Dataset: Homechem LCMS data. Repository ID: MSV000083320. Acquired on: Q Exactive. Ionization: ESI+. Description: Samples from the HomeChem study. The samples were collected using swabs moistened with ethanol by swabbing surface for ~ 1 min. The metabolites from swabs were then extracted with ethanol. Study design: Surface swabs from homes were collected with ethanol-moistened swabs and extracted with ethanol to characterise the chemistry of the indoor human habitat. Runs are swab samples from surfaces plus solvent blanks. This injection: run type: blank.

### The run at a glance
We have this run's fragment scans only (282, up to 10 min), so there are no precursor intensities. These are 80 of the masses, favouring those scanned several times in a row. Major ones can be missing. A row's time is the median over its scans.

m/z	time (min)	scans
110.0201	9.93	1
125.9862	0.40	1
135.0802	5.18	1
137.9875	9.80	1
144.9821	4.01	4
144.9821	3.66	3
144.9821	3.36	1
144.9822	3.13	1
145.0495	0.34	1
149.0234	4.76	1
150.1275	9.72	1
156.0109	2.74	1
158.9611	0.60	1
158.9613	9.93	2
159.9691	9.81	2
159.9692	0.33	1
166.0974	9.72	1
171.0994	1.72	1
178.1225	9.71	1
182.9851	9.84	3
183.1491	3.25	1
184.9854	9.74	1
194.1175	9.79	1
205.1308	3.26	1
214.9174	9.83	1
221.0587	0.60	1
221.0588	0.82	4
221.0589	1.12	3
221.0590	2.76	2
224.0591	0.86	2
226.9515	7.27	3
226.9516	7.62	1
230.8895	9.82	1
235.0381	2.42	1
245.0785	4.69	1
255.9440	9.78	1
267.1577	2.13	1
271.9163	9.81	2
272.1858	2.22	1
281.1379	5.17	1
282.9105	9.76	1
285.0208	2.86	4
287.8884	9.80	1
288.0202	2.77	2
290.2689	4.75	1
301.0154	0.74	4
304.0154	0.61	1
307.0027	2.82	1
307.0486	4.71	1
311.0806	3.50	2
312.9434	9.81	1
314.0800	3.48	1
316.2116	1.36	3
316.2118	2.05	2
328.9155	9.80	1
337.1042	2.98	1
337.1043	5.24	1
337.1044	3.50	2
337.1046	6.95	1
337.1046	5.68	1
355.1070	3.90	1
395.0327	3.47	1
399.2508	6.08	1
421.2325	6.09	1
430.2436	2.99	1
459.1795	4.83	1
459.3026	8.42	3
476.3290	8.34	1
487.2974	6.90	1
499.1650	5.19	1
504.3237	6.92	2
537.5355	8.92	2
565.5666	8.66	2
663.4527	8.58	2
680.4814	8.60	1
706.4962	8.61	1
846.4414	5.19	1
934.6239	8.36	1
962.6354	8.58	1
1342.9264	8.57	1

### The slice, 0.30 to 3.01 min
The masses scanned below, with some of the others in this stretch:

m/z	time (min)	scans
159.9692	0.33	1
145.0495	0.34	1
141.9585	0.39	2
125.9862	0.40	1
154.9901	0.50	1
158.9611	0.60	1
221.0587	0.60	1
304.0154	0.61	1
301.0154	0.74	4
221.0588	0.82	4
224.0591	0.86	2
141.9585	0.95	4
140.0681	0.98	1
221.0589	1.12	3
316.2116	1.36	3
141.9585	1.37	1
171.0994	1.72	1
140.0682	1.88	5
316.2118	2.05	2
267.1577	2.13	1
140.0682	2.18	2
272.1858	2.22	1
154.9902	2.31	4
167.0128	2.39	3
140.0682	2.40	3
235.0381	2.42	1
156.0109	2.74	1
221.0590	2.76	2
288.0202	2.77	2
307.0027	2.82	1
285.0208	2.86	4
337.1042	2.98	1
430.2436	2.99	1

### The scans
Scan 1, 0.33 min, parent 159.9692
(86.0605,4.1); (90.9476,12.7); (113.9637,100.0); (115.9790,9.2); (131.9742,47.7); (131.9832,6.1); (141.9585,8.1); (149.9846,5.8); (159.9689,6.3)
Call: Reads as inorganic or metal-containing ion. Confidence 0.80.

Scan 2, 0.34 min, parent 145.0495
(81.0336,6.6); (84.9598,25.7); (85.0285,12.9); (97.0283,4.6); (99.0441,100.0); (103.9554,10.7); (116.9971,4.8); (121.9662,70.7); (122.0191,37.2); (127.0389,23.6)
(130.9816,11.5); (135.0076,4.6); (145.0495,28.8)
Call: Composition C6H9O4+; not identified further.

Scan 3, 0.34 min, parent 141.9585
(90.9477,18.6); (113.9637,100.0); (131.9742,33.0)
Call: Reads as inorganic or metal-containing ion. Confidence 0.80.

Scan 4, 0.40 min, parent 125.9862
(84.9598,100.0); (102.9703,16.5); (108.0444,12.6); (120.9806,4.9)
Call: Likely calcium adduct ion: CaC3H4NO2+. Confidence 0.65.

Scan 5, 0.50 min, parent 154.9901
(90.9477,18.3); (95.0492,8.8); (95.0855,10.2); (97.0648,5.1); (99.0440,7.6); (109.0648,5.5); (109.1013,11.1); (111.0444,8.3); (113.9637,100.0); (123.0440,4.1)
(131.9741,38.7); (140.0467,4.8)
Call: Likely iron adduct ion: FeC4H7N2O+. Confidence 0.92.

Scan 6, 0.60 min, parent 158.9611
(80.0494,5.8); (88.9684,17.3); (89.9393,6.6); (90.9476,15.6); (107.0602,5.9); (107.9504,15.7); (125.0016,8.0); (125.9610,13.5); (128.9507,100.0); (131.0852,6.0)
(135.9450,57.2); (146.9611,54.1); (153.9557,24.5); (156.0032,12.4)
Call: Reads as inorganic or metal-containing ion. Confidence 0.80.

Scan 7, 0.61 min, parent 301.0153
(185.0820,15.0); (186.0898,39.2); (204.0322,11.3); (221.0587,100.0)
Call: Candidate ion formulas, none certain: C10H10ClN4O3S+ 0.31. Mass differences fit SO3 to 221.0587.

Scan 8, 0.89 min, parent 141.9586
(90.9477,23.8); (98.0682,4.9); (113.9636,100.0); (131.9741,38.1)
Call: Reads as inorganic or metal-containing ion. Confidence 0.80.

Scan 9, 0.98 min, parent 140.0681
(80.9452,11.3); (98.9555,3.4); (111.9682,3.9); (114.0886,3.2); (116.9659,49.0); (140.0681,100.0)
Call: Reads as inorganic or metal-containing ion. Confidence 0.80.

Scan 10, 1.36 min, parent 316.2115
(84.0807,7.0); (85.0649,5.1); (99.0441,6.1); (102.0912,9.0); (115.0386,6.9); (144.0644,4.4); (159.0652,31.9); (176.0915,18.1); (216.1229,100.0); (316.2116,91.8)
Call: [M+H]+ of C16H29NO5; best candidate, uncertain: COC(=O)CCC(=O)OCCN1C(C)(C)CC(O)CC1(C)C. Confidence 0.66.
Fragment ions:
  316.2116: precursor
  216.1229: C10H18NO4+
  176.0915: C7H14NO4+
  159.0652: C7H11O4+
  115.0386: C5H7O3+
  102.0912: C5H12NO+
  99.0441: C5H7O2+
  85.0649: C5H9O+
  84.0807: C5H10N+
Chance of each structure for C16H29NO5 [M+H]+:
  0.66 COC(=O)CCC(=O)OCCN1C(C)(C)CC(O)CC1(C)C
  0.06 C=C(CC(=O)OC)OOCCN1C(C)(C)CC(O)CC1(C)C
  0.03 COC(=O)CCC(=O)OCCN1C(C)(C)CCC(O)C1(C)C
  0.25 other

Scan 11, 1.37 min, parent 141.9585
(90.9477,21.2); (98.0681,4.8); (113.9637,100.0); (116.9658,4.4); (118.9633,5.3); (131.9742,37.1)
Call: Reads as inorganic or metal-containing ion. Confidence 0.80.

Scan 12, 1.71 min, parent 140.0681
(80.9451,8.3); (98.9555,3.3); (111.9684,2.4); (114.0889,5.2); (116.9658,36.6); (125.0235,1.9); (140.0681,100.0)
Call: Reads as inorganic or metal-containing ion. Confidence 0.80.

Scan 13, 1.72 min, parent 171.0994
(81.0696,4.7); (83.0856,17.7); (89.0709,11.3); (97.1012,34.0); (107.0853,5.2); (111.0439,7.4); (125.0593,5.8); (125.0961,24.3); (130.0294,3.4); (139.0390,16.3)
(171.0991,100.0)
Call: Low-mass fragments fit 107.0853 C8H11+, 81.0696 C6H9+.

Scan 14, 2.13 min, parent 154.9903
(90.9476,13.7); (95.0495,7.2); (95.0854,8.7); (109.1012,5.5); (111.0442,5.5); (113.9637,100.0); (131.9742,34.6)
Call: Likely iron adduct ion: FeC4H7N2O+. Confidence 0.92.

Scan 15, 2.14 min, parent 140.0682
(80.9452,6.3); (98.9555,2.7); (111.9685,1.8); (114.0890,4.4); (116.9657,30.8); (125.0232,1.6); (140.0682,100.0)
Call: Reads as inorganic or metal-containing ion. Confidence 0.80.

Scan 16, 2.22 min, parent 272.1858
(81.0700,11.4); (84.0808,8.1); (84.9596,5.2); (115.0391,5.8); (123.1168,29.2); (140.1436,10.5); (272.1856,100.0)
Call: Tentatively COC(=O)CCC(=O)OC1CC(C)(C)NC(C)(C)C1 or a related isomer (C14H25NO4, [M+H]+). Confidence 0.51.
Fragment ions:
  272.1856: precursor
  140.1436: C9H18N+
  123.1168: C9H15+
  115.0391: C5H7O3+
  84.0808: C5H10N+
  81.0700: C6H9+
Chance of each structure for C14H25NO4 [M+H]+:
  0.36 COC(=O)CCC(=O)OC1CC(C)(C)NC(C)(C)C1
  0.36 CC1(C)CC(OC(=O)CCCC(=O)O)CC(C)(C)N1
  0.28 other

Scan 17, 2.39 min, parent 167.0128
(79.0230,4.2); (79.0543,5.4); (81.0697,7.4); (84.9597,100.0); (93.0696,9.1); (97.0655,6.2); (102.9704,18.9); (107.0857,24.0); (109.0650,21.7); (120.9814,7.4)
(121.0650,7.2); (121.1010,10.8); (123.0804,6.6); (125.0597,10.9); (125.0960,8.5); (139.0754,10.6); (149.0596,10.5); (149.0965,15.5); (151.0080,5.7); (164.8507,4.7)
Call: Reads as inorganic or metal-containing ion. This scan alone may not settle the call. Confidence 0.73.

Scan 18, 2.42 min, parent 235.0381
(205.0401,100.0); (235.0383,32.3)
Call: Best ion formula, uncertain: C10H8ClN4O+.

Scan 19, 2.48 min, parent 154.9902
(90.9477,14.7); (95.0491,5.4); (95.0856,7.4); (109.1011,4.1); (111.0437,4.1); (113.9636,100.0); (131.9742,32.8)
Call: Likely iron adduct ion: FeC4H7N2O+. Confidence 0.92.

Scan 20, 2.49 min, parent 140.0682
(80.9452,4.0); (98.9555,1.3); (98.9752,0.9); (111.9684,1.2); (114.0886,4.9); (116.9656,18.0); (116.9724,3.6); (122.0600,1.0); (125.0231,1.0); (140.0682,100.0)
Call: Reads as inorganic or metal-containing ion. Confidence 0.80.

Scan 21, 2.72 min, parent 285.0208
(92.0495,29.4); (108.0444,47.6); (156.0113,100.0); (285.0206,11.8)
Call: [M+H]+ of Sulfachloropyridazine (C10H9ClN4O2S); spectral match. n1nc(Cl)ccc1NS(=O)(=O)c1ccc(N)cc1.
Fragment ions:
  285.0206: precursor
  156.0113: C6H6NO2S+ (*S(=O)(=O)c1ccc(N)cc1)
  108.0444: C6H6NO+
  92.0495: C6H6N+ (*c1ccc(N)cc1)

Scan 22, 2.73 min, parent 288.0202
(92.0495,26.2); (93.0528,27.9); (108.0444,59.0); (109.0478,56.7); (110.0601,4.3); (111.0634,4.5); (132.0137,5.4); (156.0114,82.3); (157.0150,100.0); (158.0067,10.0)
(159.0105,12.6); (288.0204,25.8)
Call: [M+H]+ of C10H10ClN3O3S, probably Cc1onc(NS(=O)(=O)c2ccc(N)cc2)c1Cl. Confidence 0.73.
Fragment ions:
  288.0204: precursor
  159.0105: C6H7O3S+
  156.0114: C6H6NO2S+ (*S(=O)(=O)c1ccc(N)cc1)
  110.0601: C6H8NO+
  108.0444: C6H6NO+
  92.0495: C6H6N+ (*c1ccc(N)cc1)
Chance of each structure for C10H10ClN3O3S [M+H]+:
  0.73 Cc1onc(NS(=O)(=O)c2ccc(N)cc2)c1Cl
  0.27 other

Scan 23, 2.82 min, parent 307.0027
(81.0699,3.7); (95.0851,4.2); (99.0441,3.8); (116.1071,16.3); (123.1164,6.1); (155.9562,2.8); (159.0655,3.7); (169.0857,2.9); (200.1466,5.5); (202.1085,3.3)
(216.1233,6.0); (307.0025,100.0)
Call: Elutes with scan 21, and together they fit one molecule, C10H9ClN4O2S, as [M+H]+ there and [M+Na]+ here. So this ion is probably C10H9ClN4NaO2S+.

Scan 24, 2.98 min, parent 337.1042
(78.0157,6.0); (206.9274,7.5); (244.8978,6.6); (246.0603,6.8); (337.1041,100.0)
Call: Best ion formula, uncertain: C15H22KO6+. Another ion of the same compound would help confirm this.

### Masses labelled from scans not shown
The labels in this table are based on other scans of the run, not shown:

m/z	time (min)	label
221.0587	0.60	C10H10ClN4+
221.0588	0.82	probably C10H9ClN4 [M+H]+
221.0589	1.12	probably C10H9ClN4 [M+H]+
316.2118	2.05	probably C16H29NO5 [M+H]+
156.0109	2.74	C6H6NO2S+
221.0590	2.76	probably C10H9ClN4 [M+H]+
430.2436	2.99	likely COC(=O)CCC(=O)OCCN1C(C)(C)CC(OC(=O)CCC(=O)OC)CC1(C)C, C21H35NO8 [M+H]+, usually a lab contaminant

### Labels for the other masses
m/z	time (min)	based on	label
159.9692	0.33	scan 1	probably an inorganic or metal-containing ion
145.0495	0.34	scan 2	probably C6H9O4+
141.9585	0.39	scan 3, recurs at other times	probably an inorganic or metal-containing ion (perhaps background, or a peak's tail)
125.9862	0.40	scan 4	probably a calcium adduct ion
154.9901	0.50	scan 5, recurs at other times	probably an iron adduct ion (perhaps background, or a peak's tail)
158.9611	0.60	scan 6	probably an inorganic or metal-containing ion
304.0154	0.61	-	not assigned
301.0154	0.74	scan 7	not assigned
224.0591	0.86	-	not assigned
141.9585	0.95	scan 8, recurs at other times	probably an inorganic or metal-containing ion (perhaps background, or a peak's tail)
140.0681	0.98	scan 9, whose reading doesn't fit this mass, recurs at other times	not assigned (perhaps background, or a peak's tail)
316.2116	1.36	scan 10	tentatively COC(=O)CCC(=O)OCCN1C(C)(C)CC(O)CC1(C)C, C16H29NO5 [M+H]+, usually a lab contaminant
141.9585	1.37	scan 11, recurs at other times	probably an inorganic or metal-containing ion (perhaps background, or a peak's tail)
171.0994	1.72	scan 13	not assigned
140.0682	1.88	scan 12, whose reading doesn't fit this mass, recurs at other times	not assigned (perhaps background, or a peak's tail)
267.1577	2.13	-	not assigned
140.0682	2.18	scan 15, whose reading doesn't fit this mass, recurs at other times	not assigned (perhaps background, or a peak's tail)
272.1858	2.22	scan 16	tentatively COC(=O)CCC(=O)OC1CC(C)(C)NC(C)(C)C1 or an isomer, C14H25NO4 [M+H]+, usually a lab contaminant
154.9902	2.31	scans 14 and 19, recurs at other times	probably an iron adduct ion (perhaps background, or a peak's tail)
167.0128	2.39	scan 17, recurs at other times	probably an inorganic or metal-containing ion (perhaps background, or a peak's tail)
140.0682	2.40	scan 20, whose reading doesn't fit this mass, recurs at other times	not assigned (perhaps background, or a peak's tail)
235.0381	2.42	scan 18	tentatively C10H8ClN4O+
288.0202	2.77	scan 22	likely Cc1onc(NS(=O)(=O)c2ccc(N)cc2)c1Cl, C10H10ClN3O3S [M+H]+, often an added standard
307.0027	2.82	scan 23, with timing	probably [M+Na]+ of the molecule that gives 285.0208 (putatively Sulfachloropyridazine), often an added standard
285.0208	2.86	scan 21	putatively Sulfachloropyridazine, C10H9ClN4O2S [M+H]+, often an added standard
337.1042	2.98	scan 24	tentatively C15H22KO6+

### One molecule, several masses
- At 2.86 min, 2 masses probably come from one molecule, putatively Sulfachloropyridazine (C10H9ClN4O2S), often an added standard: 285.0208 [M+H]+ and 307.0027 [M+Na]+.